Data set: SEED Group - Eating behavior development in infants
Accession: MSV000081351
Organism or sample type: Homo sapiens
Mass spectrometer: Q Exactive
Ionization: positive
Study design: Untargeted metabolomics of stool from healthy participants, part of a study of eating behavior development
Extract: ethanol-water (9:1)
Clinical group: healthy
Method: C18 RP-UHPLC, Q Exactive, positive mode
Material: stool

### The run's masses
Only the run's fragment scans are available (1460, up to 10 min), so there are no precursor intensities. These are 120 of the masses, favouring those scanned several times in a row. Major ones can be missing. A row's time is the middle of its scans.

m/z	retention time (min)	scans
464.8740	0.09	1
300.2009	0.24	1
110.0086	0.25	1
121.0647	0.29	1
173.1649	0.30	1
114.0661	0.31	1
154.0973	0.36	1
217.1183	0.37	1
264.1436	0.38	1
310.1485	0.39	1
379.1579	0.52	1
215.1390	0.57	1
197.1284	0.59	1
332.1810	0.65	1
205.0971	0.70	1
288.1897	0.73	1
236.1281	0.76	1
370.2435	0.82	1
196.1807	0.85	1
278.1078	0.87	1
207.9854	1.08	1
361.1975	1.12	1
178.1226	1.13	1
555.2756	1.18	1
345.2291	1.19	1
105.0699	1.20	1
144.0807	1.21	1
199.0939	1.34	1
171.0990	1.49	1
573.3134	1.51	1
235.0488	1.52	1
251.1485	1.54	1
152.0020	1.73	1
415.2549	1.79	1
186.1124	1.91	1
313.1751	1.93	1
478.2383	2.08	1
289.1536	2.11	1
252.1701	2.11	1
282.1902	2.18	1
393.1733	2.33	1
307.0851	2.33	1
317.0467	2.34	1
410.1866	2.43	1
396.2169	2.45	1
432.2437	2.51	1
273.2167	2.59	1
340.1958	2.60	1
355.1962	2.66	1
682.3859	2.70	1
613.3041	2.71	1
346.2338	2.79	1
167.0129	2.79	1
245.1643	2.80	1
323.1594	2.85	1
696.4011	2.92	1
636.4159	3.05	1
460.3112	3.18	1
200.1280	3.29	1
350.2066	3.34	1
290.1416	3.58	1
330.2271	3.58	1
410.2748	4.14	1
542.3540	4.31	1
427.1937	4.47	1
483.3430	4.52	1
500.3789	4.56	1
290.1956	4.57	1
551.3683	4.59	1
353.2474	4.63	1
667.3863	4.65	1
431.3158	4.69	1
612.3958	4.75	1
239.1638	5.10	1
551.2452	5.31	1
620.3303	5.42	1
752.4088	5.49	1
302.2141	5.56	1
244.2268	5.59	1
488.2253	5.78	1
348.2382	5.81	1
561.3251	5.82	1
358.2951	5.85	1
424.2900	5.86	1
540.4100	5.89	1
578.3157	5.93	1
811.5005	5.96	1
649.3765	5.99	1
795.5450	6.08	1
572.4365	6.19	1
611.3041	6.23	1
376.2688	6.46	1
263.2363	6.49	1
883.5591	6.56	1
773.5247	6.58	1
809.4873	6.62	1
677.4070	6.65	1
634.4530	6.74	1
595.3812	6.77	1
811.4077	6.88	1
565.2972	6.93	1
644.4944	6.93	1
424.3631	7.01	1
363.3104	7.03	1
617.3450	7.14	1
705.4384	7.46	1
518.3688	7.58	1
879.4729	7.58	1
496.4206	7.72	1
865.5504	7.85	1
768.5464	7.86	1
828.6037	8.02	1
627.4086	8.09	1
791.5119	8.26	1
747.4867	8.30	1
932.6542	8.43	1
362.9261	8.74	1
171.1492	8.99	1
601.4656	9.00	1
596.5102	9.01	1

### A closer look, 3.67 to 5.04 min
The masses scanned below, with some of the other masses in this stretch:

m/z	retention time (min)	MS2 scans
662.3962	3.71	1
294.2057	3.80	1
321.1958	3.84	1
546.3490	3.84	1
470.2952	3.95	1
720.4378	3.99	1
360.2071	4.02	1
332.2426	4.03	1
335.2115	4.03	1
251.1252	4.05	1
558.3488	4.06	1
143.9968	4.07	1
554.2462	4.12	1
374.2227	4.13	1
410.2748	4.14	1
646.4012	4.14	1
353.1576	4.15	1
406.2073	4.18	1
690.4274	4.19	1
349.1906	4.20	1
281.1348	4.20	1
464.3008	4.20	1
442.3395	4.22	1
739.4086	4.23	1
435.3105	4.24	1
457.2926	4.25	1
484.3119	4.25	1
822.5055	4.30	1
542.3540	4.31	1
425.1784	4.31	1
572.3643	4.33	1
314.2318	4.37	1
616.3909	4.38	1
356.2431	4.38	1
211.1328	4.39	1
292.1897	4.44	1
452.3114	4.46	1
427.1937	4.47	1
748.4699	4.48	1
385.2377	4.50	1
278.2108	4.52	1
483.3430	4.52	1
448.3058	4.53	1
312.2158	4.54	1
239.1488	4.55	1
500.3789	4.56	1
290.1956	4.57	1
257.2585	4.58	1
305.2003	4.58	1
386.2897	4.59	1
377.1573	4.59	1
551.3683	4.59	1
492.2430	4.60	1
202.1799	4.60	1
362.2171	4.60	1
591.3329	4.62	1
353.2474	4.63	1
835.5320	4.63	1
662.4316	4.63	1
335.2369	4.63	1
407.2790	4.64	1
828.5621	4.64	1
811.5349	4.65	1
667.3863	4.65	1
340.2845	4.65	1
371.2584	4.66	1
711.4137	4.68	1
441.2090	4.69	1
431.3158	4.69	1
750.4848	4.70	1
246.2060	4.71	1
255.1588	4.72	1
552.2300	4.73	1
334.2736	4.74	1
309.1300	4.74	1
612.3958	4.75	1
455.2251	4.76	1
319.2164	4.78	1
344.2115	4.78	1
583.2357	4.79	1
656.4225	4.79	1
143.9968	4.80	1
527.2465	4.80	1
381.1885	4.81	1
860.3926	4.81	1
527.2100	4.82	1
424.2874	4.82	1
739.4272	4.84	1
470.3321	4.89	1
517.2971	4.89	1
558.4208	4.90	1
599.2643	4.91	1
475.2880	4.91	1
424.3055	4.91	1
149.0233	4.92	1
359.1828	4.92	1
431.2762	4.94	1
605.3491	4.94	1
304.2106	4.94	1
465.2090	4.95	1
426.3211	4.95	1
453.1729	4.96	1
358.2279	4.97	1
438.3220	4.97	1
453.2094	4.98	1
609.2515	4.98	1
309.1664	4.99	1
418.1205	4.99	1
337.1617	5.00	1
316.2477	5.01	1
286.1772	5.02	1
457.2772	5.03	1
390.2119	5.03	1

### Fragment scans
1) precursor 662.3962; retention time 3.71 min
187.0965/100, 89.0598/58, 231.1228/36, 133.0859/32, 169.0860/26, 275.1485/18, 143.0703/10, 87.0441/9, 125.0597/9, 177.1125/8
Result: Likely formula C29H56O15 ([M+NH4]+, ion C29H60NO15+).
Chance of each structure for C29H56O15 [M+NH4]+:
  O=C(O)CCCCCC(=O)OCCOCCOCCOCCOCCOCCOCCOCCOCCOCCOCCO (in silico) 0.06
  O=C(CCCCCC(=O)OCCOCCOCCOCCOCCOCCO)OCCOCCOCCOCCOCCO (in silico) 0.04
  not listed 0.90
Peaks:
  275.1485: C13H23O6+
  231.1228: C11H19O5+
  187.0965: C9H15O4+
  177.1125: C8H17O4+
  169.0860: C9H13O3+
  143.0703: C7H11O3+
  125.0597: C7H9O2+
  89.0598: C4H9O2+
  87.0441: C4H7O2+

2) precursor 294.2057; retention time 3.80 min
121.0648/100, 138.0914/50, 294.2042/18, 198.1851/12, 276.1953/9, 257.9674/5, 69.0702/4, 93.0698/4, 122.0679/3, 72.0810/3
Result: Likely formula C17H27NO3 ([M+H]+, ion C17H28NO3+). Class: Phenols.
Peaks:
  294.2042: precursor
  276.1953: C17H26NO2+
  198.1851: C12H24NO+
  138.0914: C8H12NO+
  121.0648: C8H9O+

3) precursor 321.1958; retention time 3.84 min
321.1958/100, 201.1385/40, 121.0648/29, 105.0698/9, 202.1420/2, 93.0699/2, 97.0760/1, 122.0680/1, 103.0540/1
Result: Composition C21H25N2O+; not identified further.
Peaks:
  321.1958: precursor
  201.1385: C13H17N2+
  121.0648: C8H9O+
  105.0698: C8H9+
  93.0699: C7H9+

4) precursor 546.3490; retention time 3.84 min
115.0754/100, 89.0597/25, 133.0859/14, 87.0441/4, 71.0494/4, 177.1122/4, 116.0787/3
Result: Likely formula C24H48O12 ([M+NH4]+, ion C24H52NO12+).
Chance of each structure for C24H48O12 [M+NH4]+:
  CC(C)C(=O)OCCOCCOCCOCCOCCOCCOCCOCCOCCOCCO 0.34
  CCCC(=O)OCCOCCOCCOCCOCCOCCOCCOCCOCCOCCO (in silico) 0.09
  C=COCCOCCOCCOCCOCCOCCOCCOCCOCCOCCOCCO 0.05
  not listed 0.52
Peaks:
  115.0754: C6H11O2+
  89.0597: C4H9O2+
  87.0441: C4H7O2+

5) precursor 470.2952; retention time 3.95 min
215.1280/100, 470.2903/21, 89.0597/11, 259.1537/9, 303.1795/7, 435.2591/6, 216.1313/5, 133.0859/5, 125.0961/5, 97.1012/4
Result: Likely formula C21H40O10 ([M+NH4]+, ion C21H44NO10+).
Chance of each structure for C21H40O10 [M+NH4]+:
  O=C(O)CCCCCCCC(=O)OCCOCCOCCOCCOCCOCCO (in silico) 0.21
  not listed 0.79
Peaks:
  435.2591: C21H39O9+
  215.1280: C11H19O4+
  125.0961: C8H13O+
  89.0597: C4H9O2+

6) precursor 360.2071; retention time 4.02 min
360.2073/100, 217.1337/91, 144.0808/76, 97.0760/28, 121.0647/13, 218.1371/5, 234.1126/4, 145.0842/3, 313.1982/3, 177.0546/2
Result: Composition C23H26N3O+; not identified further.
Peaks:
  360.2073: precursor
  217.1337: C13H17N2O+
  144.0808: C10H10N+
  121.0647: C8H9O+
  97.0760: C5H9N2+

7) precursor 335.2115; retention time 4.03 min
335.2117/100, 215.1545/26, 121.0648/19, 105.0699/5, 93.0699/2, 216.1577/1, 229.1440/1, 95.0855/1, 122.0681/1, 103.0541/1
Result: Likely formula C22H26N2O ([M+H]+, ion C22H27N2O+).
Peaks:
  335.2117: precursor
  215.1545: C14H19N2+
  121.0648: C8H9O+
  105.0699: C8H9+
  93.0699: C7H9+

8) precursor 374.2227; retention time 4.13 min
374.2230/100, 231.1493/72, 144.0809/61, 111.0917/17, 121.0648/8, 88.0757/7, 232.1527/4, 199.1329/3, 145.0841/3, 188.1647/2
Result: Composition C24H28N3O+; not identified further. Class: Indoles and derivatives.
Peaks:
  374.2230: precursor
  231.1493: C14H19N2O+
  144.0809: C10H10N+
  121.0648: C8H9O+
  111.0917: C6H11N2+
  88.0757: C4H10NO+

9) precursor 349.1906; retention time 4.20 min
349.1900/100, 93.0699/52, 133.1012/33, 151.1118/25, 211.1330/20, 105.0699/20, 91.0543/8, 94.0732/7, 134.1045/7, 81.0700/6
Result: Likely formula C22H24N2O2 ([M+H]+, ion C22H25N2O2+).
Chance of each structure for C22H24N2O2 [M+H]+:
  O=C(CC1c2ccccc2-c2cncn21)C12CC3CC(CC(O)(C3)C1)C2 0.07
  O=C(CC1c2ccccc2-c2cncn21)C12CC3CC(C1)C(O)C(C3)C2 0.07
  not listed 0.86
Peaks:
  349.1900: precursor
  151.1118: C10H15O+
  105.0699: C8H9+
  93.0699: C7H9+
  91.0543: C7H7+
  81.0700: C6H9+

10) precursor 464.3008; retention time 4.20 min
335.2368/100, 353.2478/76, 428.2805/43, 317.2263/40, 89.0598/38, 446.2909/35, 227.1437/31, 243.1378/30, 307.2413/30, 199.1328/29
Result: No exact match. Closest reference: a known compound, CC(CCC(=O)OCCN)C1CCC2C3C(O)CC4CC(O)CCC4(C)C3CC(=O)C12C ([M+H]+ 450.3214), shifted by +13.9793 (+O -H2). Ion C26H42NO6+, neutral C26H41NO6. The formula is firmer than the structure.
Peaks:
  446.2909: C26H40NO5+
  428.2805: C26H38NO4+
  353.2478: C24H33O2+
  335.2368: C24H31O+
  317.2263: C24H29+
  307.2413: C23H31+
  243.1378: C16H19O2+
  227.1437: C16H19O+

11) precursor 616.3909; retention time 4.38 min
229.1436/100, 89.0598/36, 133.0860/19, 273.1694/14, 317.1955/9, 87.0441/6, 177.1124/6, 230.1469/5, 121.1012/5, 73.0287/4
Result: Likely formula C28H54O13 ([M+NH4]+, ion C28H58NO13+).
Chance of each structure for C28H54O13 [M+NH4]+:
  O=C(CCCCCCCCC(=O)OCCOCCOCCOCCOCCO)OCCOCCOCCOCCO (in silico) 0.09
  O=C(O)CCCCCCCCC(=O)OCCOCCOCCOCCOCCOCCOCCOCCOCCO (in silico) 0.07
  not listed 0.84
Peaks:
  317.1955: C16H29O6+
  273.1694: C14H25O5+
  229.1436: C12H21O4+
  177.1124: C8H17O4+
  121.1012: C9H13+
  89.0598: C4H9O2+
  87.0441: C4H7O2+
  73.0287: C3H5O2+

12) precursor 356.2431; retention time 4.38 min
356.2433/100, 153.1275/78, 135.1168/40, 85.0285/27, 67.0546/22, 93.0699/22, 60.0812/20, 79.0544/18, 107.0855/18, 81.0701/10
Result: Likely formula C19H33NO5 ([M+H]+, ion C19H34NO5+).
Peaks:
  356.2433: precursor
  153.1275: C10H17O+
  135.1168: C10H15+
  107.0855: C8H11+
  93.0699: C7H9+
  85.0285: C4H5O2+
  81.0701: C6H9+
  79.0544: C6H7+
  67.0546: C5H7+
  60.0812: C3H10N+

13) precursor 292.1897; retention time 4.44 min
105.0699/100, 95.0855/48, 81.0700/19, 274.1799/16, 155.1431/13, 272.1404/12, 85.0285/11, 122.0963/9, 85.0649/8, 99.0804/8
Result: Likely formula C17H25NO3 ([M+H]+, ion C17H26NO3+).
Peaks:
  274.1799: C17H24NO2+
  155.1431: C10H19O+
  122.0963: C8H12N+
  105.0699: C8H9+
  99.0804: C6H11O+
  95.0855: C7H11+
  85.0649: C5H9O+
  85.0285: C4H5O2+
  81.0700: C6H9+

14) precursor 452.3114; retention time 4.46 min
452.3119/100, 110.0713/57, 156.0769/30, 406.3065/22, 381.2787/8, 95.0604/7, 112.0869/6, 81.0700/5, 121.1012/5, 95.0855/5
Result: Likely formula C24H41N3O5 ([M+H]+, ion C24H42N3O5+). Class: Carboxylic acids and derivatives.
Chance of each structure for C24H41N3O5 [M+H]+:
  O=C(O)CCCCCCCCCCCCCCCCC(=O)NC(Cc1cnc[nH]1)C(=O)O (in silico) 0.09
  O=C(CCCCCCCC1OC1CCCCCCCCO)NC(Cc1cnc[nH]1)C(=O)O (in silico) 0.05
  not listed 0.86
Peaks:
  452.3119: precursor
  406.3065: C23H40N3O3+
  381.2787: C24H35N3O+•
  156.0769: C6H10N3O2+
  121.1012: C9H13+
  112.0869: C5H10N3+
  110.0713: C5H8N3+
  95.0855: C7H11+
  95.0604: C5H7N2+
  81.0700: C6H9+

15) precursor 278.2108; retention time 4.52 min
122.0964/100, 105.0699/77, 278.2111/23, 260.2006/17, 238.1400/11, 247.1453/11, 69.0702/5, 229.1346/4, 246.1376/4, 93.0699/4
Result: Likely formula C17H27NO2 ([M+H]+, ion C17H28NO2+). Class: Fatty Acyls.
Peaks:
  278.2111: precursor
  260.2006: C17H26NO+
  122.0964: C8H12N+
  105.0699: C8H9+
  69.0702: C5H9+

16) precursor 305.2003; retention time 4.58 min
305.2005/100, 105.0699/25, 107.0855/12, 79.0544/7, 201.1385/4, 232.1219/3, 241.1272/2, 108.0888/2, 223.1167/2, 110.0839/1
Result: Composition C21H25N2+; not identified further.
Peaks:
  305.2005: precursor
  201.1385: C13H17N2+
  107.0855: C8H11+
  105.0699: C8H9+
  79.0544: C6H7+

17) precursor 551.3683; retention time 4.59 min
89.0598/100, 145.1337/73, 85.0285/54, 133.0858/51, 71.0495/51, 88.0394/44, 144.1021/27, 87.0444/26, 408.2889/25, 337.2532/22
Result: Tentative composition C30H51N2O7+. Another ion of the same compound would help confirm this.
Peaks:
  408.2889: C27H38NO2+
  145.1337: C7H17N2O+
  144.1021: C7H14NO2+
  88.0394: C3H6NO2+
  87.0444: C4H7O2+
  85.0285: C4H5O2+
  71.0495: C4H7O+

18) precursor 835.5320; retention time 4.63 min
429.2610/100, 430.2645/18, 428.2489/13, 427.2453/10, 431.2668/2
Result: Composition C48H76NaO10+; not identified further. Class: Steroids and steroid derivatives.
Peaks:
  429.2610: C24H38NaO5+
  427.2453: C24H36NaO5+

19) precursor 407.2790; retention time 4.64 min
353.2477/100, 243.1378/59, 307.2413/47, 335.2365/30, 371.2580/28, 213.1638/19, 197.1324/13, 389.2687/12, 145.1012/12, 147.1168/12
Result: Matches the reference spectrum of 3-alpha-7-beta-12-keto. Formula C24H38O5, ion [M+H]+, structure CC(CCC(=O)O)C1CCC2C3C(O)CC4CC(O)CCC4(C)C3CC(=O)C12C. Class: Steroids and steroid derivatives.
Peaks:
  389.2687: C24H37O4+
  371.2580: C24H35O3+
  353.2477: C24H33O2+
  335.2365: C24H31O+
  307.2413: C23H31+
  213.1638: C16H21+
  197.1324: C15H17+
  147.1168: C11H15+
  145.1012: C11H13+

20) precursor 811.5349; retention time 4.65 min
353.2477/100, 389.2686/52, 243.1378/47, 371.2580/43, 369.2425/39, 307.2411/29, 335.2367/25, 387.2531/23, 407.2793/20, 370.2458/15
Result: Not annotated.

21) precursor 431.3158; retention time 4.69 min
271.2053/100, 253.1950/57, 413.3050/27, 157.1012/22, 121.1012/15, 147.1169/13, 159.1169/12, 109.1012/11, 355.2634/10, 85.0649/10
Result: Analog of diosgenin (CC1CCC2(OC1)OC1CC3C4CC=C5CC(O)CCC5(C)C4CCC3(C)C1C2C); mass difference +15.9949, +O. Likely C27H42O4, observed as [M+H]+. Reads as an extra oxygen (hydroxylated or oxidized form). The link is tentative.
Peaks:
  271.2053: C19H27O+
  253.1950: C19H25+
  159.1169: C12H15+
  157.1012: C12H13+
  147.1169: C11H15+
  121.1012: C9H13+
  109.1012: C8H13+

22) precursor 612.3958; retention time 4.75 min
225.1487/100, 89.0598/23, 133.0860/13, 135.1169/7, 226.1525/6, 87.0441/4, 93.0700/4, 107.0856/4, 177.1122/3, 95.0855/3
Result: Likely formula C29H54O12 ([M+NH4]+, ion C29H58NO12+).
Peaks:
  225.1487: C13H21O3+
  135.1169: C10H15+
  93.0700: C7H9+
  89.0598: C4H9O2+
  87.0441: C4H7O2+

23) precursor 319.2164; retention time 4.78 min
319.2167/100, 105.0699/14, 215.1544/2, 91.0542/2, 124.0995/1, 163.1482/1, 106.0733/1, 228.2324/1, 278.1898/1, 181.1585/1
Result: Composition C22H27N2+; not identified further.
Peaks:
  319.2167: precursor
  278.1898: C20H24N+
  215.1544: C14H19N2+
  163.1482: C12H19+
  105.0699: C8H9+
  91.0542: C7H7+

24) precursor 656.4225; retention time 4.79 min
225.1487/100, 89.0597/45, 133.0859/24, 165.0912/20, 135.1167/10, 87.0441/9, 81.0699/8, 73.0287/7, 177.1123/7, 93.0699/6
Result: Likely formula C31H58O13 ([M+NH4]+, ion C31H62NO13+).
Peaks:
  225.1487: C13H21O3+
  177.1123: C8H17O4+
  165.0912: C10H13O2+
  135.1167: C10H15+
  93.0699: C7H9+
  89.0597: C4H9O2+
  87.0441: C4H7O2+
  81.0699: C6H9+
  73.0287: C3H5O2+

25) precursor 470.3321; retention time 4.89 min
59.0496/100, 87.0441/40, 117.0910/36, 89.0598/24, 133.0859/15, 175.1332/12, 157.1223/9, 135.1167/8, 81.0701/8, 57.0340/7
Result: Tentative composition C22H48NO9+.
Peaks:
  175.1332: C9H19O3+
  157.1223: C9H17O2+
  135.1167: C10H15+
  117.0910: C6H13O2+
  89.0598: C4H9O2+
  87.0441: C4H7O2+
  81.0701: C6H9+
  59.0496: C3H7O+
  57.0340: C3H5O+

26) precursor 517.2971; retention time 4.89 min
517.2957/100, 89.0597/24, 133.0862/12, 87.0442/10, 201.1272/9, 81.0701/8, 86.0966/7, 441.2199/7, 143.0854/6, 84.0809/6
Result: Fragments with one fitting formula: 143.0854 C11H11+, 89.0597 C4H9O2+, 87.0442 C4H7O2+, 86.0966 C5H12N+, 84.0809 C5H10N+, 81.0701 C6H9+. Possible markers: 89.0597 (polyethylene glycol unit), 86.0966 (leucine or isoleucine immonium), 84.0809 (lysine or pipecolate immonium).

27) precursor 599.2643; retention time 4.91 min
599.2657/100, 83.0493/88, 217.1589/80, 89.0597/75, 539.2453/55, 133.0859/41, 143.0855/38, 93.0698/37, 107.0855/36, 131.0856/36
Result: Neutral losses: C2H4O2 to 539.2453. Fragments with one fitting formula: 143.0855 C11H11+, 131.0856 C10H11+, 107.0855 C8H11+, 93.0698 C7H9+, 89.0597 C4H9O2+, 83.0493 C5H7O+. Possible markers: 89.0597 (polyethylene glycol unit). Ranked ion formulas (unconfirmed): C36H39O8+, score 0.47; C24H43N2O15+, score 0.24. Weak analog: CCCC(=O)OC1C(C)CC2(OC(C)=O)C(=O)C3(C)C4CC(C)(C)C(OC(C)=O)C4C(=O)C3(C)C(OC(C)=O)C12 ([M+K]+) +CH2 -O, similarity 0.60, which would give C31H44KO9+.

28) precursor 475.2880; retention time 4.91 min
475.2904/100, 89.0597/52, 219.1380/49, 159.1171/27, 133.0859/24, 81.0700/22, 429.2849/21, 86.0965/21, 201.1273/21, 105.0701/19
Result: Fragments with one fitting formula: 159.1171 C12H15+, 105.0701 C8H9+, 89.0597 C4H9O2+, 86.0965 C5H12N+, 81.0700 C6H9+. Possible markers: 89.0597 (polyethylene glycol unit), 86.0965 (leucine or isoleucine immonium).

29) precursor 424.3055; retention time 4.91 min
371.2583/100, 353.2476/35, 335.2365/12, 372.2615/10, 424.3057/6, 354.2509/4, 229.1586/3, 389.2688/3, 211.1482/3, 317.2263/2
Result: Likely 3-Dehydrocholic acid, CC(CCC(=O)O)C1CCC2C3C(O)CC4CC(=O)CCC4(C)C3CC(O)C12C or a close isomer (C24H38O5, [M+NH4]+). Class: Steroids and steroid derivatives.
Chance of each structure for C24H38O5 [M+NH4]+:
  3-Dehydrocholic acid, CC(CCC(=O)O)C1CCC2C3C(O)CC4CC(=O)CCC4(C)C3CC(O)C12C 0.31
  not listed 0.69
Peaks:
  424.3057: precursor
  371.2583: C24H35O3+
  353.2476: C24H33O2+
  335.2365: C24H31O+

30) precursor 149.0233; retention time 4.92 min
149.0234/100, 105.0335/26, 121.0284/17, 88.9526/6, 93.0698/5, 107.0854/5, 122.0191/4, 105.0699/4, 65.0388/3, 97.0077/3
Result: Composition C8H5O3+; not identified further.
Peaks:
  149.0234: precursor
  121.0284: C7H5O2+
  105.0335: C7H5O+
  65.0388: C5H5+

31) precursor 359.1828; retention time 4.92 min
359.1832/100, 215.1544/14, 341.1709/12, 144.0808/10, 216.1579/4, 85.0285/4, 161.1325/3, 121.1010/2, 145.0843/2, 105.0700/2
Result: Tentative composition C19H28NaO5+. This scan alone may not settle the call.

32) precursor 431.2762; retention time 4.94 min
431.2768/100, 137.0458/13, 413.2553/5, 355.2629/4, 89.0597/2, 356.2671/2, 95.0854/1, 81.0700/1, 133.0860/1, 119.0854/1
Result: Composition C24H40NaO5+; not identified further.

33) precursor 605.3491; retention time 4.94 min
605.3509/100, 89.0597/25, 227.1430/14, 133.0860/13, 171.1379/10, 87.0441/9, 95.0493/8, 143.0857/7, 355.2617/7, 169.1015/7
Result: Tentative composition C28H54NaO12+. Another ion of the same compound would help confirm this.
Peaks:
  605.3509: precursor
  227.1430: C16H19O+
  171.1379: C10H19O2+
  169.1015: C13H13+
  143.0857: C11H11+
  95.0493: C6H7O+
  89.0597: C4H9O2+
  87.0441: C4H7O2+

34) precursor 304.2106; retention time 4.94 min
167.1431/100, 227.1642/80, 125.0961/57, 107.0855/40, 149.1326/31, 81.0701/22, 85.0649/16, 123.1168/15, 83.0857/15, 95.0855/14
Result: Likely formula C15H26O5 ([M+NH4]+, ion C15H30NO5+).
Peaks:
  227.1642: C13H23O3+
  167.1431: C11H19O+
  149.1326: C11H17+
  125.0961: C8H13O+
  123.1168: C9H15+
  107.0855: C8H11+
  95.0855: C7H11+
  85.0649: C5H9O+
  83.0857: C6H11+
  81.0701: C6H9+

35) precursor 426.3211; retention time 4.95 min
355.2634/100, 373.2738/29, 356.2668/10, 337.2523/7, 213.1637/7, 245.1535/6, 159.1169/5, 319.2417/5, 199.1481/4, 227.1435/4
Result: [M+NH4]+ of cholic acid (C24H40O5); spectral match. CC(CCC(=O)O)C1CCC2C3C(O)CC4CC(O)CCC4(C)C3CC(O)C12C Regioisomers cannot be ruled out by MS2. Class: Steroids and steroid derivatives.
Peaks:
  373.2738: C24H37O3+
  355.2634: C24H35O2+
  337.2523: C24H33O+
  227.1435: C16H19O+
  213.1637: C16H21+
  199.1481: C15H19+
  159.1169: C12H15+

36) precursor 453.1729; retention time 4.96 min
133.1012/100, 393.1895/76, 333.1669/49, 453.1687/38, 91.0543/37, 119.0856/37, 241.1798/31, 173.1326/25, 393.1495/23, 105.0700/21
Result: Likely formula C20H30O10 ([M+Na]+, ion C20H30NaO10+).
Chance of each structure for C20H30O10 [M+Na]+:
  CC(=O)OC(C)CC(CC(CC1CC(OC(C)=O)CC(=O)O1)OC(C)=O)OC(C)=O 0.22
  CC(=O)OCC1C(COC(C)=O)C(COC(C)=O)C(COC(C)=O)C1COC(C)=O 0.04
  not listed 0.74
Peaks:
  453.1687: precursor
  333.1669: C17H26NaO5+
  241.1798: C14H25O3+
  173.1326: C13H17+
  119.0856: C9H11+
  105.0700: C8H9+
  91.0543: C7H7+

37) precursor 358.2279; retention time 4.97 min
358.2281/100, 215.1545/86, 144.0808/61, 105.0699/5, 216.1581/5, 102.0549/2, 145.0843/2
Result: Likely formula C24H27N3 ([M+H]+, ion C24H28N3+).
Chance of each structure:
  Nc1cccc(C23CCCC(C2)N(Cc2ccnc4ccccc24)CC3)c1 as [M+H]+ 0.08
  Cc1c(C)[n+](CCc2c[nH]c3ccccc23)c(C)n1CCc1ccccc1 as [M]+ 0.07
  not listed 0.85
Peaks:
  358.2281: precursor
  215.1545: C14H19N2+
  144.0808: C10H10N+
  105.0699: C8H9+

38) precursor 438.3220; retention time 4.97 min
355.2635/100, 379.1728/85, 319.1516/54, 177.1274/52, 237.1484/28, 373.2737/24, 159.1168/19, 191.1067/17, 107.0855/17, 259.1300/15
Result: Tentative composition C25H44NO5+. The call may need more than this one scan.
Peaks:
  373.2737: C24H37O3+
  355.2635: C24H35O2+
  237.1484: C14H21O3+
  191.1067: C12H15O2+
  177.1274: C12H17O+
  159.1168: C12H15+
  107.0855: C8H11+

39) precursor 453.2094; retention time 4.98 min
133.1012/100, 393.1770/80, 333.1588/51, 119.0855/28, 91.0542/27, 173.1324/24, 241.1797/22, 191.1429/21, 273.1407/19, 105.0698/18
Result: Likely formula C21H34O9 ([M+Na]+, ion C21H34NaO9+). This scan alone may not settle the call.
Peaks:
  241.1797: C14H25O3+
  191.1429: C13H19O+
  173.1324: C13H17+
  119.0855: C9H11+
  105.0698: C8H9+
  91.0542: C7H7+

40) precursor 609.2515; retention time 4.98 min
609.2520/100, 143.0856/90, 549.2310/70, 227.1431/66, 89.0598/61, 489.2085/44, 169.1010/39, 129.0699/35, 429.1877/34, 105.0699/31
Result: Likely formula C28H42O13 ([M+Na]+, ion C28H42NaO13+).
Peaks:
  609.2520: precursor
  549.2310: C26H38NaO11+
  489.2085: C24H34NaO9+
  429.1877: C22H30NaO7+
  227.1431: C16H19O+
  169.1010: C13H13+
  143.0856: C11H11+
  129.0699: C10H9+
  105.0699: C8H9+
  89.0598: C4H9O2+

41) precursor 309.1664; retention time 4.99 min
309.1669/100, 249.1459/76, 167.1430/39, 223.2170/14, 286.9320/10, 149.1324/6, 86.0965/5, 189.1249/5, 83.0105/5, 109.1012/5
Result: Comes out with scan 34, and together they fit one molecule, C15H26O5, as [M+NH4]+ there and [M+Na]+ here. That would make the ion C15H26NaO5+.
Peaks:
  309.1669: precursor
  249.1459: C13H22NaO3+
  189.1249: C11H18NaO+
  167.1430: C11H19O+
  149.1324: C11H17+
  109.1012: C8H13+
  83.0105: C2H4NaO2+

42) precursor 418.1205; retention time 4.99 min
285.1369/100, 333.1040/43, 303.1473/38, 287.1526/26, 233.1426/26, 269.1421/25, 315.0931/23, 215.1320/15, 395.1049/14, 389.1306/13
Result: Likely metal adduct ion.

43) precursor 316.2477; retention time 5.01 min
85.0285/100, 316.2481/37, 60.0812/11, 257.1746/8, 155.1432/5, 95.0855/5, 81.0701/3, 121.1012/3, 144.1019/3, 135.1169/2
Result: Lipid CAR 10:0 (C17H33NO4, [M+H]+), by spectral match. The spectrum gives chain length, not branching or attachment site. Class: acylcarnitine.
Peaks:
  316.2481: precursor
  257.1746: C14H25O4+
  155.1432: C10H19O+
  144.1019: C7H14NO2+
  95.0855: C7H11+
  85.0285: C4H5O2+
  81.0701: C6H9+
  60.0812: C3H10N+

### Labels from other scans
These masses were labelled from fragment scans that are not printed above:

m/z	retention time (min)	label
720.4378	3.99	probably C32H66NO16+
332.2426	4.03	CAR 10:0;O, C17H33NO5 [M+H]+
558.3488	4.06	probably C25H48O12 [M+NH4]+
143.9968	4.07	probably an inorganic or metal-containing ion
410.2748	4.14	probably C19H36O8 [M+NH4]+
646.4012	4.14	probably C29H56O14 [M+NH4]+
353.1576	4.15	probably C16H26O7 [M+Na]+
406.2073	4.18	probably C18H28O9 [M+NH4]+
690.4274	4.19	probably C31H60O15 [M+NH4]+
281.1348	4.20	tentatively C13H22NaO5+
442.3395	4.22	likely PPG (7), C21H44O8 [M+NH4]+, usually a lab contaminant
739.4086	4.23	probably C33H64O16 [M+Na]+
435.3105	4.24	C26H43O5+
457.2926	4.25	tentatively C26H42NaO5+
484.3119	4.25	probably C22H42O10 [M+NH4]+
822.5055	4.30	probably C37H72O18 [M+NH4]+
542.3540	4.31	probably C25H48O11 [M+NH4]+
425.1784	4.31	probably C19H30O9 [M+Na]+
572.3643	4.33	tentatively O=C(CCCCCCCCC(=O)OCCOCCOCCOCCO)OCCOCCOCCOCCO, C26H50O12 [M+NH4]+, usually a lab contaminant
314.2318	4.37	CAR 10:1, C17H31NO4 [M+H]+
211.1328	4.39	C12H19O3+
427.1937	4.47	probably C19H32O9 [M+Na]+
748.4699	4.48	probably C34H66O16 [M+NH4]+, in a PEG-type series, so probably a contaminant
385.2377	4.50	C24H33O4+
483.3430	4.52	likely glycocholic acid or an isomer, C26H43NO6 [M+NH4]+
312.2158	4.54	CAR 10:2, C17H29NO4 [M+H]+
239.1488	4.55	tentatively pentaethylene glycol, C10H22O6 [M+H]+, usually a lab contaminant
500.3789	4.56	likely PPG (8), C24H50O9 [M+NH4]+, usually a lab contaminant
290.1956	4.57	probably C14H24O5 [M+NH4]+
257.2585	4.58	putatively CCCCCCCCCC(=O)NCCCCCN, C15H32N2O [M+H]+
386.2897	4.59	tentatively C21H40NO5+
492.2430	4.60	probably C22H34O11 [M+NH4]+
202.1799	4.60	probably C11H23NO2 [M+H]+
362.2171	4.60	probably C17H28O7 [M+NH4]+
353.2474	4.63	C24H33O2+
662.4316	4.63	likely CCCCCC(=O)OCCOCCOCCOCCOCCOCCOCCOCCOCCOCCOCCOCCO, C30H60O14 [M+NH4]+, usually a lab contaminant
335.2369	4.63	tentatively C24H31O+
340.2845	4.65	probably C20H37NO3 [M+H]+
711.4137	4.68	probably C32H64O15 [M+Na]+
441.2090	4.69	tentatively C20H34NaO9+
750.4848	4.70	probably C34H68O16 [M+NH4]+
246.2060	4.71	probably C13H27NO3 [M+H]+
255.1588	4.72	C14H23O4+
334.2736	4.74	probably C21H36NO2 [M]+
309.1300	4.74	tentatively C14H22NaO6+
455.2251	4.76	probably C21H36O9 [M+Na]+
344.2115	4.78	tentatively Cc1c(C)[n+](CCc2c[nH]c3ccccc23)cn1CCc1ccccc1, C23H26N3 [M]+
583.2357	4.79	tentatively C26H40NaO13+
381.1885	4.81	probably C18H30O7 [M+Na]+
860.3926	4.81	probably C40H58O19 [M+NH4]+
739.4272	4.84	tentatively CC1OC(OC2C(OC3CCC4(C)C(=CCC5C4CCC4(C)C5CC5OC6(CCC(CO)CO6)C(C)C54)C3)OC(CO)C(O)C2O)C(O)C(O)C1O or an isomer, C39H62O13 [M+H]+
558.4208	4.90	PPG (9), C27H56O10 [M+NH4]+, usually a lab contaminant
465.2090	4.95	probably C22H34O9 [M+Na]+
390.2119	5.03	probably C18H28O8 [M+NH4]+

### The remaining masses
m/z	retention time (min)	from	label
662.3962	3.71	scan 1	probably C29H56O15 [M+NH4]+
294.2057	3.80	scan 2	probably C17H27NO3 [M+H]+
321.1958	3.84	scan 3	C21H25N2O+
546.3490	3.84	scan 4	probably C24H48O12 [M+NH4]+
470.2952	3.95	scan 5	probably C21H40O10 [M+NH4]+
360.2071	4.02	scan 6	C23H26N3O+
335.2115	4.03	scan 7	probably C22H26N2O [M+H]+
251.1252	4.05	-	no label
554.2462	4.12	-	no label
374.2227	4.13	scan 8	C24H28N3O+
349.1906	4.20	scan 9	probably C22H24N2O2 [M+H]+
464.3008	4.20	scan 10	probably C26H41NO6 [M+H]+
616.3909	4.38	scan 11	probably C28H54O13 [M+NH4]+, in a PEG-type series, so probably a contaminant
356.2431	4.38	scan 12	probably C19H33NO5 [M+H]+
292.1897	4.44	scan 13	probably C17H25NO3 [M+H]+
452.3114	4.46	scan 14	probably C24H41N3O5 [M+H]+
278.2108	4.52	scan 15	probably C17H27NO2 [M+H]+
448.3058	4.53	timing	probably [M+H-H2O]+ of the molecule that gives 483.3430 (likely glycocholic acid or an isomer)
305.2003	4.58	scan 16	C21H25N2+
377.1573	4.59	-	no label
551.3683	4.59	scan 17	tentatively C30H51N2O7+
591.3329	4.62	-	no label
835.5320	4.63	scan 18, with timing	probably [2M+Na]+ of the molecule that gives 407.2790 (putatively 3-alpha-7-beta-12-keto)
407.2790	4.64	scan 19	putatively 3-alpha-7-beta-12-keto, C24H38O5 [M+H]+
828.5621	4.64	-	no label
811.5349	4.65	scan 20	no label
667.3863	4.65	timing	probably [M+Na]+ of the molecule that gives 662.4316 (C30H60O14), usually a lab contaminant
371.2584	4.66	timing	probably [M+H-2H2O]+ of the molecule that gives 407.2790 (putatively 3-alpha-7-beta-12-keto)
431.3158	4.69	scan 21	probably C27H42O4 [M+H]+
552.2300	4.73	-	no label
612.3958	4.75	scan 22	probably C29H54O12 [M+NH4]+
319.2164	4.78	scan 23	C22H27N2+
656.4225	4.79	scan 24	probably C31H58O13 [M+NH4]+
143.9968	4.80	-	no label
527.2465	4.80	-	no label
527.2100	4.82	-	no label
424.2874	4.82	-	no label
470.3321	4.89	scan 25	tentatively C22H48NO9+
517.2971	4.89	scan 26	no label
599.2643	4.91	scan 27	no label
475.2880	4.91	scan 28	no label
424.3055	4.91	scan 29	likely 3-Dehydrocholic acid or an isomer, C24H38O5 [M+NH4]+
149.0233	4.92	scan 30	C8H5O3+
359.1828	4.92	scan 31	tentatively C19H28NaO5+
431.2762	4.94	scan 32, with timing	probably [M+Na]+ of the molecule that gives 426.3211 (putatively cholic acid)
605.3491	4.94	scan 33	tentatively C28H54NaO12+
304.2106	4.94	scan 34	probably C15H26O5 [M+NH4]+
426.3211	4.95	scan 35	putatively cholic acid, C24H40O5 [M+NH4]+
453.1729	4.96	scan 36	probably C20H30O10 [M+Na]+
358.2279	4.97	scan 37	probably C24H27N3 [M+H]+
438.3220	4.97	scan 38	tentatively C25H44NO5+
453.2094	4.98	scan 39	probably C21H34O9 [M+Na]+
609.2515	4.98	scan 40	probably C28H42O13 [M+Na]+
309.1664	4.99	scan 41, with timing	probably [M+Na]+ of the molecule that gives 304.2106 (C15H26O5)
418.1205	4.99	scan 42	probably a metal adduct ion
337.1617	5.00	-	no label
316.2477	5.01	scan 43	putatively CAR 10:0, C17H33NO4 [M+H]+
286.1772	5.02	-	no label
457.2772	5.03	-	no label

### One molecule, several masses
- At 4.52 min, 2 masses probably come from one molecule, likely glycocholic acid or an isomer (C26H43NO6): 483.3430 [M+NH4]+ and 448.3058 [M+H-H2O]+.
- At 4.63 min, 2 masses probably come from one molecule, likely CCCCCC(=O)OCCOCCOCCOCCOCCOCCOCCOCCOCCOCCOCCOCCO (C30H60O14), usually a lab contaminant: 662.4316 [M+NH4]+ and 667.3863 [M+Na]+.
- At 4.64 min, 3 masses probably come from one molecule, putatively 3-alpha-7-beta-12-keto (C24H38O5): 407.2790 [M+H]+, 371.2584 [M+H-2H2O]+ and 835.5320 [2M+Na]+.
- At 4.94 min, 2 masses probably come from one molecule, C15H26O5: 304.2106 [M+NH4]+ and 309.1664 [M+Na]+.
- At 4.95 min, 2 masses probably come from one molecule, putatively cholic acid (C24H40O5): 426.3211 [M+NH4]+ and 431.2762 [M+Na]+.